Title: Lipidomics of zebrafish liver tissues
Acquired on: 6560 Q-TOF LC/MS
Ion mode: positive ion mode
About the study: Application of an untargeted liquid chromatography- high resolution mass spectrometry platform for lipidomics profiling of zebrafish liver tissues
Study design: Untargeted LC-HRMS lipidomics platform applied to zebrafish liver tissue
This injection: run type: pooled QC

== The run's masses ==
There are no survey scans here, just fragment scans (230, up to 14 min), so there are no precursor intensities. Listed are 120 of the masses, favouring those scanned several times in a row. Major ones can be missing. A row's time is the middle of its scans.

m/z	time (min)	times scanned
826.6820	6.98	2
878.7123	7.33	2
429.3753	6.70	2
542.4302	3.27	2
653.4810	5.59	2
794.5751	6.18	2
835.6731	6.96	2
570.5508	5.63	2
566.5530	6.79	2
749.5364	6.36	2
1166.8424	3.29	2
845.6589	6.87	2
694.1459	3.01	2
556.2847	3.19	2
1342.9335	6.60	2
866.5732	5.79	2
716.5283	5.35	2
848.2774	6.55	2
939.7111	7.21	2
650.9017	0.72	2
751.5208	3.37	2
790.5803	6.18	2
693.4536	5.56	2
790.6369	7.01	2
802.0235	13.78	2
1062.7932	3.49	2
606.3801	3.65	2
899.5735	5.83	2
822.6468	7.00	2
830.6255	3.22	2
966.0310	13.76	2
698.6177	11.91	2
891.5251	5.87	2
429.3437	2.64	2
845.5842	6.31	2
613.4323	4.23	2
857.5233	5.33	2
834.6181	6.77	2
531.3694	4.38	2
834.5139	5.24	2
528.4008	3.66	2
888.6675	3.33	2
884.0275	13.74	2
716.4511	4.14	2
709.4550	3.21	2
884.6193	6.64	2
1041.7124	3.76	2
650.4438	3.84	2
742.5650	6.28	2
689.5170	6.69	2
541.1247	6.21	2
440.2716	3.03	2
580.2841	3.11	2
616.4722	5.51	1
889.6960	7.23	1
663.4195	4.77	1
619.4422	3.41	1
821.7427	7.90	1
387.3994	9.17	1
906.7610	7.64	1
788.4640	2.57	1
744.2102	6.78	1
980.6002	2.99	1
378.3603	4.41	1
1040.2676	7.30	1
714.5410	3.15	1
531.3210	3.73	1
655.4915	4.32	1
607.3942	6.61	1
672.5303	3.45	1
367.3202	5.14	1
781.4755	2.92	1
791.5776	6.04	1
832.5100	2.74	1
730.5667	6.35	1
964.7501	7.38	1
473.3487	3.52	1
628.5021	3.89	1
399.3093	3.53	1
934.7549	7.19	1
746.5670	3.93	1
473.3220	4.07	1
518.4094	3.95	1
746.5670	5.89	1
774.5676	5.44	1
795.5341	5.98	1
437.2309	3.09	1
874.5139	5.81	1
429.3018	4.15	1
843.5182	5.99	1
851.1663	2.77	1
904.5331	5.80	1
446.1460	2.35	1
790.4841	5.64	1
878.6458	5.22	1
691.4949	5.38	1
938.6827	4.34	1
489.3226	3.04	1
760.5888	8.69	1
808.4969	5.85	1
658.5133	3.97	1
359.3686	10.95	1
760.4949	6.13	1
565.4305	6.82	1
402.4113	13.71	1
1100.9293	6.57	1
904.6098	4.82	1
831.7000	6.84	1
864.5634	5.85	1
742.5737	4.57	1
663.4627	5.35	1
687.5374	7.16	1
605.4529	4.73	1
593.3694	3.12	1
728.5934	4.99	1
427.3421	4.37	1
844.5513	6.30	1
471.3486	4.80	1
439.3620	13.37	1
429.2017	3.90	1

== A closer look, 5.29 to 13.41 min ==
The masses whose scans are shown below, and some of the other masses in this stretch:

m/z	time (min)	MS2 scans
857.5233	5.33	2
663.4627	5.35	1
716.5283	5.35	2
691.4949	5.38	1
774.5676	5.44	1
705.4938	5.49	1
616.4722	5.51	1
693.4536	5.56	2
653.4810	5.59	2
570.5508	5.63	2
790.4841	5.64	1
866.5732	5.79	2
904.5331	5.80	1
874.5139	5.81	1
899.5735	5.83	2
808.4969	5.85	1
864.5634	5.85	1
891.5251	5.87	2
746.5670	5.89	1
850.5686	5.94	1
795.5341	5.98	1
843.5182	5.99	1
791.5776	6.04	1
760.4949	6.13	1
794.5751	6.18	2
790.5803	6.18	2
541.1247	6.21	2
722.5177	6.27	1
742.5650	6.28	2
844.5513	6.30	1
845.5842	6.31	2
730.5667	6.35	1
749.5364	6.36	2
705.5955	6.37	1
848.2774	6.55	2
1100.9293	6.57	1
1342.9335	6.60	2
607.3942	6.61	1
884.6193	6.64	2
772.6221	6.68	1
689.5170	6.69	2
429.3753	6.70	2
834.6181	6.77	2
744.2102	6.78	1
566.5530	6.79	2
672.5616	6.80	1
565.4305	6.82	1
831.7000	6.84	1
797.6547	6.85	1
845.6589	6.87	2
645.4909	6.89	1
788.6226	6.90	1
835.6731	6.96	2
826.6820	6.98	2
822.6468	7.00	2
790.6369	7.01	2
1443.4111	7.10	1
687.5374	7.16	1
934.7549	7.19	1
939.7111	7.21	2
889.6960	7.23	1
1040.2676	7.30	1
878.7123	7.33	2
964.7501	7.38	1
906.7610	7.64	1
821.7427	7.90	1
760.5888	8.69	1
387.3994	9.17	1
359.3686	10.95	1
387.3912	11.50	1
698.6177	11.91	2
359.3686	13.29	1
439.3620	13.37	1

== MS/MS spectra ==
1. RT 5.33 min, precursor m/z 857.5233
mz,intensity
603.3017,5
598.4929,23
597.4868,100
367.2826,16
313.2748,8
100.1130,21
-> A weak lead: PI 36:5, C45H77O13P, [M+H]+.
Fragment ions: 313.2748 C19H37O3+; 367.2826 C22H39O4+

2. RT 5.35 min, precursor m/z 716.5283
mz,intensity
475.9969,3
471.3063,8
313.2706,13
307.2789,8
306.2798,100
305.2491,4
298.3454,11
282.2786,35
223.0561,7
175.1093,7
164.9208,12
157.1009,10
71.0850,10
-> Likely formula C39H74NO8P ([M+H]+, ion C39H75NO8P+). Class: Glycerophospholipids.
Fragment ions: 71.0850 C5H11+; 157.1009 C12H13+; 282.2786 C18H36NO+; 298.3454 C20H44N+; 305.2491 C20H33O2+; 306.2798 C20H36NO+; 471.3063 C22H48O8P+

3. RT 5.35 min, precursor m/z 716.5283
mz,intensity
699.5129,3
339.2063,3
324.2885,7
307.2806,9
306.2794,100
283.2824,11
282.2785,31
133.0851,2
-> Tentatively LNAPE 16:0/N-18:2, CCCCCC=CCC=CCCCCCCCC(=O)NCCOP(=O)(O)OCC(O)COC(=O)CCCCCCCCCCCCCCC or a related isomer (C39H74NO8P, [M+H]+). Class: Glycerophospholipids.
Fragment ions: 282.2785 C18H36NO+; 306.2794 C20H36NO+; 324.2885 C20H38NO2+

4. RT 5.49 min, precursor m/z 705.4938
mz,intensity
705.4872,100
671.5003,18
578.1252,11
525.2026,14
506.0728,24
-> Tentative composition C43H70NaO4S+.

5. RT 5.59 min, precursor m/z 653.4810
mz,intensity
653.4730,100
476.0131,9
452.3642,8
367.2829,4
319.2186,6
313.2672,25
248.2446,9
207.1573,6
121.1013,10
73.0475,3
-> Tentative composition C34H70O9P+.
Fragment ions: 121.1013 C9H13+; 653.4730 C34H70O9P+ (precursor)

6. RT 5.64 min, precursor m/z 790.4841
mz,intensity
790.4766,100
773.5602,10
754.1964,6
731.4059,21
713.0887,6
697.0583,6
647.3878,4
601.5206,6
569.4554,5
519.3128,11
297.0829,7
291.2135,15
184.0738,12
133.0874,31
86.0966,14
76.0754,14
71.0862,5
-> Precursor loses C3H9N to 731.4059. Fragments with one fitting formula: 86.0966 C5H12N+, 76.0754 C3H10NO+, 71.0862 C5H11+. No formula scored well. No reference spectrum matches.

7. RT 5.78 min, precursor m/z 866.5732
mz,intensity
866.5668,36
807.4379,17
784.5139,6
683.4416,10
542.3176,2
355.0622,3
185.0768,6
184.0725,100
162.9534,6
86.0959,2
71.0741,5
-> Tentative composition C49H82NNaO8P+. This ion alone may not settle the call.

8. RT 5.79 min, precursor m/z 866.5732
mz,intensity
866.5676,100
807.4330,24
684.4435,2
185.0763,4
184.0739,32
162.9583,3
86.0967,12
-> Tentative composition C49H82NNaO8P+. This ion alone may not settle the call.
Fragment ions: 86.0967 C5H12N+; 866.5676 C49H82NNaO8P+ (precursor)

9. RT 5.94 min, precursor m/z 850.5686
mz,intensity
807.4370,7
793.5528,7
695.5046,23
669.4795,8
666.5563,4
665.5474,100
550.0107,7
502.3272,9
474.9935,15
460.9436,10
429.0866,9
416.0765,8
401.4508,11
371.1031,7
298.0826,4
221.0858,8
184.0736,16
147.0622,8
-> Level 3: PS 41:6 | C47H80NO10P | [M+H]+.
Fragment ions: 298.0826 C13H17NO5P+; 371.1031 C20H20O5P+; 502.3272 C26H49NO6P+; 666.5563 C40H77NO4P+

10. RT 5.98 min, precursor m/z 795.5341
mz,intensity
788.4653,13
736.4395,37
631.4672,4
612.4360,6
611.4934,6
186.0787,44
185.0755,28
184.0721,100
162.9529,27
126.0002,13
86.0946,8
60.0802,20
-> Tentative composition C43H76N2O9P+.
Fragment ions: 60.0802 C3H10N+; 162.9529 C2N2O5P+; 184.0721 C5H15NO4P+; 186.0787 C11H10N2O+•; 612.4360 C34H63NO6P+

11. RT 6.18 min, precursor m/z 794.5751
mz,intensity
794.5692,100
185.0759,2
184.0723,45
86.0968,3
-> Likely formula C45H80NO8P ([M+H]+, ion C45H81NO8P+). Class: Glycerophospholipids.
Fragment ions: 86.0968 C5H12N+; 184.0723 C5H15NO4P+; 794.5692 C45H81NO8P+ (precursor)

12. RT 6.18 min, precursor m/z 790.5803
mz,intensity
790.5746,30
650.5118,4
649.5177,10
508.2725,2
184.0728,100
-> Lipid: PC O-38:7 (C46H80NO7P, [M+H]+).
Fragment ions: 184.0728 C5H15NO4P+; 790.5746 C46H81NO7P+ (precursor)

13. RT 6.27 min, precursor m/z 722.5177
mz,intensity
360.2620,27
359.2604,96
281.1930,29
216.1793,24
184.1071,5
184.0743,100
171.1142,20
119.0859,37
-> Composition C41H73NO7P+; not identified further. Class: Glycerophospholipids.
Fragment ions: 119.0859 C9H11+

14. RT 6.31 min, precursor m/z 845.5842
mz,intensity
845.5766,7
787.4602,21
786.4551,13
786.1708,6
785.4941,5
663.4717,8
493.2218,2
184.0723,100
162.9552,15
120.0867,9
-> Tentative composition C48H82N2O8P+.
Fragment ions: 184.0723 C5H15NO4P+; 845.5766 C48H82N2O8P+ (precursor)

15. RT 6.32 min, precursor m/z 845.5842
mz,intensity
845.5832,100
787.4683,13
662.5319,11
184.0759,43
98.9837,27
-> Tentative composition C48H82N2O8P+.
Fragment ions: 98.9837 H4O4P+; 184.0759 C12H10NO+; 845.5832 C48H82N2O8P+ (precursor)

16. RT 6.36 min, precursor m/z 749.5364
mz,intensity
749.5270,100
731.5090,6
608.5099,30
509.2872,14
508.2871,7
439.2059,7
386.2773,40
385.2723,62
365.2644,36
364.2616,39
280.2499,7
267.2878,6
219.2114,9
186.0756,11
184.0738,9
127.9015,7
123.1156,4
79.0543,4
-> Precursor loses C2H8NO4P to 608.5099. Fragments with one fitting formula: 79.0543 C6H7+. No formula scored well. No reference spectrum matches.

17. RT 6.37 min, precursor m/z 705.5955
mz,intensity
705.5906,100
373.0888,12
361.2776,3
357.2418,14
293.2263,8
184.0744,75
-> Fragments are those of a sphingomyelin. Mass fits SM 34:0;O2, C39H81N2O6P, as [M+H]+.
Fragment ions: 293.2263 C22H29+; 705.5906 C39H82N2O6P+ (precursor)

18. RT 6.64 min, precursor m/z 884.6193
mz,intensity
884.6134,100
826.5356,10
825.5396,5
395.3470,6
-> A weak lead: PC 42:6, C50H88NO8P, [M+Na]+.
Fragment ions: 395.3470 C23H48NaO3+; 825.5396 C47H79NaO8P+ loss of C3H9N; 826.5356 C46H78NNaO8P+ loss of C4H10; 884.6134 C50H88NNaO8P+ (precursor)

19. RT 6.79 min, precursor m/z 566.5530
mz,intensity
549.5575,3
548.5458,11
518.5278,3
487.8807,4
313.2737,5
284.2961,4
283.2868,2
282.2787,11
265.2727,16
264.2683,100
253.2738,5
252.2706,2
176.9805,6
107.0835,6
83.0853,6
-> The fragments point to ceramide: Cer 18:1;O2/18:0, C36H71NO3, [M+H]+.
Fragment ions: 83.0853 C6H11+; 264.2683 C18H34N+; 282.2787 C18H36NO+; 313.2737 C19H37O3+

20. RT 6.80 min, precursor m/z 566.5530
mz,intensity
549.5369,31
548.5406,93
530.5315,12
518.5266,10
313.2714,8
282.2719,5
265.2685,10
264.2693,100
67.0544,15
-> A weak lead: Cer 36:1;O2, C36H71NO3, [M+H]+.
Fragment ions: 67.0544 C5H7+; 264.2693 C18H34N+; 313.2714 C19H37O3+; 518.5266 C35H68NO+ loss of CH4O2; 530.5315 C36H68NO+ loss of 2 H2O; 548.5406 C36H70NO2+ loss of H2O

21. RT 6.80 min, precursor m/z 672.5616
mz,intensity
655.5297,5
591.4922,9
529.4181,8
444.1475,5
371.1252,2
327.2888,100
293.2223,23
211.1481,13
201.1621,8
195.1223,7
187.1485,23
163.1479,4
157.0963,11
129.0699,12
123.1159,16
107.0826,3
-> Tentative composition C42H74NO5+.
Fragment ions: 123.1159 C9H15+; 129.0699 C10H9+; 187.1485 C14H19+; 195.1223 C8H19O5+; 211.1481 C16H19+; 327.2888 C20H39O3+; 655.5297 C42H71O5+ loss of NH3

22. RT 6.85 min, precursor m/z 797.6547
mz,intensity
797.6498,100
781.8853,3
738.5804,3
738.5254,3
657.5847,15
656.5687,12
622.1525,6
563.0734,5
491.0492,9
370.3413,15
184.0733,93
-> Likely formula C46H89N2O6P ([M+H]+, ion C46H90N2O6P+). Class: Sphingolipids.
Fragment ions: 184.0733 C5H15NO4P+; 797.6498 C46H90N2O6P+ (precursor)

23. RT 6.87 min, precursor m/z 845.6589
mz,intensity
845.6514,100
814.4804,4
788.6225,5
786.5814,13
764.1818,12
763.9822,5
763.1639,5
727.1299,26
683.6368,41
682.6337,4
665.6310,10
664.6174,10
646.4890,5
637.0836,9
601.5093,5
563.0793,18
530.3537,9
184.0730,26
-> Likely the lipid SM 43:4;O2 (C48H91N2O6P, [M+Na]+). This ion alone may not settle the call.
Fragment ions: 786.5814 C45H82NNaO6P+ loss of C3H9N; 845.6514 C48H91N2NaO6P+ (precursor)

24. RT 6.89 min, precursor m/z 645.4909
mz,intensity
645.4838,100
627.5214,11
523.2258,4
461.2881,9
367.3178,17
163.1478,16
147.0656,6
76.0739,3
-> Tentative composition C36H70O7P+.
Fragment ions: 147.0656 C6H11O4+; 163.1478 C12H19+; 367.3178 C23H43O3+; 645.4838 C36H70O7P+ (precursor)

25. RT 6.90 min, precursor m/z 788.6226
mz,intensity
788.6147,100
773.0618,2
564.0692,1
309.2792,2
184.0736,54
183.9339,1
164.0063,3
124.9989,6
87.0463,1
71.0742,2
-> Level 3: PC 36:1 | C44H86NO8P | [M+H]+.
Fragment ions: 124.9989 C2H6O4P+; 184.0736 C5H15NO4P+; 309.2792 C20H37O2+; 788.6147 C44H87NO8P+ (precursor)

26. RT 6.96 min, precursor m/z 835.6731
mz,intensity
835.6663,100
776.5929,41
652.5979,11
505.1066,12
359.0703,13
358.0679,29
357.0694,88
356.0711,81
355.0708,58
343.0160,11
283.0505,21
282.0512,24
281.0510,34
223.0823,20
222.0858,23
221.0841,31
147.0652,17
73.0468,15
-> Precursor loses C3H9N to 776.5929. No formula scored well. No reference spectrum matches.

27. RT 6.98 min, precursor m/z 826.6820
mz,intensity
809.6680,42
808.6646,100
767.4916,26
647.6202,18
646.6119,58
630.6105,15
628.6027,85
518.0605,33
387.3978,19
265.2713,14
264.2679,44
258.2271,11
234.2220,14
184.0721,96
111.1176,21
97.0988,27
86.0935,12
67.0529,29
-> Precursor loses H2O to 808.6646, C6H12O6 to 646.6119. Fragments with one fitting formula: 111.1176 C8H15+. No formula scored well. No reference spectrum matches.

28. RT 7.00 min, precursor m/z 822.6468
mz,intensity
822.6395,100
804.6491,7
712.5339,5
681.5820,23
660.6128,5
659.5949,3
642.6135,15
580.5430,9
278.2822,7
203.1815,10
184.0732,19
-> Lipid: PC O-40:5 (C48H88NO7P, [M+H]+).
Fragment ions: 184.0732 C5H15NO4P+; 278.2822 C19H36N+; 580.5430 C40H70NO+; 659.5949 C43H79O4+; 822.6395 C48H89NO7P+ (precursor)

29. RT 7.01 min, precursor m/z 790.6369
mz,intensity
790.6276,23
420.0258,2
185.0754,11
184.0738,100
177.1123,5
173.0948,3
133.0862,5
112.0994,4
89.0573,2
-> phosphatidylcholine; PC 36:0; C44H88NO8P; [M+H]+.
Fragment ions: 184.0738 C5H15NO4P+; 790.6276 C44H89NO8P+ (precursor)

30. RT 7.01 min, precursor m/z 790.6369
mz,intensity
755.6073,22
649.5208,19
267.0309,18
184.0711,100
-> Composition C44H89NO8P+; not identified further. A better scan would help confirm this.

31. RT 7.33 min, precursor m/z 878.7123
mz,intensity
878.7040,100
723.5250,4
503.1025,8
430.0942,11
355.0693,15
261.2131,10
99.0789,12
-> Tentative composition C49H98N3NaO6P+. This ion alone may not settle the call.

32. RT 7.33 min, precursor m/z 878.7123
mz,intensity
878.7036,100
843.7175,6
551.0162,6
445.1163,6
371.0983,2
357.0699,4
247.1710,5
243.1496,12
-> Tentative composition C49H98N3NaO6P+. This ion alone may not settle the call.

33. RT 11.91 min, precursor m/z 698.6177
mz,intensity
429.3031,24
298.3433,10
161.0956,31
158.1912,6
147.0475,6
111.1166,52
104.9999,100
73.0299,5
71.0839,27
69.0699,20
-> Fragments with one fitting formula: 158.1912 C10H24N+, 111.1166 C8H15+, 69.0699 C5H9+. No formula scored well. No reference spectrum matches.

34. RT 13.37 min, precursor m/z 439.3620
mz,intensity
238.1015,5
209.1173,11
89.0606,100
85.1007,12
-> Tentative composition C30H47O2+.
Fragment ions: 85.1007 C6H13+

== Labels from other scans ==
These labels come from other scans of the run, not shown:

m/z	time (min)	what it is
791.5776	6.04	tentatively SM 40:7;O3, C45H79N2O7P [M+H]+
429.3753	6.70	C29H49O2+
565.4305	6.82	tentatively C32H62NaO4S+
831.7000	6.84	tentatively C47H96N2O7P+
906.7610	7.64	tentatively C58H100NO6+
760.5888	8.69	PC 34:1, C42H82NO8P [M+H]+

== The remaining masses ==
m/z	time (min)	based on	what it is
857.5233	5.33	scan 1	tentatively PI 36:5, C45H77O13P [M+H]+
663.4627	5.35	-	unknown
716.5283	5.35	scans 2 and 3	tentatively LNAPE 16:0/N-18:2 or an isomer, C39H74NO8P [M+H]+
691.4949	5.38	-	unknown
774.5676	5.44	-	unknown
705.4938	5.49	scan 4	tentatively C43H70NaO4S+
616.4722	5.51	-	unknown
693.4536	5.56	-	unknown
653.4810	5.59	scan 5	tentatively C34H70O9P+
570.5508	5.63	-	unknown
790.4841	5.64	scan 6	unknown
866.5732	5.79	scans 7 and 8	tentatively C49H82NNaO8P+
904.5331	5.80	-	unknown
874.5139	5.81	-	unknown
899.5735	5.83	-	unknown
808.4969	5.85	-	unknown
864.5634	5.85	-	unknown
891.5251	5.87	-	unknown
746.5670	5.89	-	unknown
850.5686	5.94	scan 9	PS 41:6, C47H80NO10P [M+H]+
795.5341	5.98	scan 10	tentatively C43H76N2O9P+
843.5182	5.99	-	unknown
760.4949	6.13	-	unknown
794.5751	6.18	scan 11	probably C45H80NO8P [M+H]+
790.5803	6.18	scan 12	PC O-38:7, C46H80NO7P [M+H]+
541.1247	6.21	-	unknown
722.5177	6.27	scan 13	C41H73NO7P+
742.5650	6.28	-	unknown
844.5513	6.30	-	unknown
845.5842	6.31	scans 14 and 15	tentatively C48H82N2O8P+
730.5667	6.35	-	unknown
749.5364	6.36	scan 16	unknown
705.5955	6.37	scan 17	SM 34:0;O2, C39H81N2O6P [M+H]+
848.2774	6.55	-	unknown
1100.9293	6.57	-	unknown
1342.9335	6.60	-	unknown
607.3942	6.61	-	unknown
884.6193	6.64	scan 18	tentatively PC 42:6, C50H88NO8P [M+Na]+
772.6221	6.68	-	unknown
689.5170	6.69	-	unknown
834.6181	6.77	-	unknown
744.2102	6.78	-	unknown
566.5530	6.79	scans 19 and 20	Cer 18:1;O2/18:0, C36H71NO3 [M+H]+
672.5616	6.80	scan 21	tentatively C42H74NO5+
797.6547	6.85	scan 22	probably C46H89N2O6P [M+H]+
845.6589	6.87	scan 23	likely SM 43:4;O2, C48H91N2O6P [M+Na]+
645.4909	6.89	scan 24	tentatively C36H70O7P+
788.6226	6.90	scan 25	PC 36:1, C44H86NO8P [M+H]+
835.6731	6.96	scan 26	unknown
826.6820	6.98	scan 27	unknown
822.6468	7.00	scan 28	PC O-40:5, C48H88NO7P [M+H]+
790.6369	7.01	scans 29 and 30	PC 36:0, C44H88NO8P [M+H]+
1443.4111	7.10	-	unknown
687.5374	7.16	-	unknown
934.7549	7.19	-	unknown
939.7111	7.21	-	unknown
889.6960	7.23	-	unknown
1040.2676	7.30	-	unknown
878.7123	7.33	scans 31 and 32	tentatively C49H98N3NaO6P+
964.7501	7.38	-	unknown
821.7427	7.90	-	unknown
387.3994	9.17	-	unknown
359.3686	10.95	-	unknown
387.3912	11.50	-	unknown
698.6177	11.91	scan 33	unknown
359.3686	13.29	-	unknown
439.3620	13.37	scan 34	tentatively C30H47O2+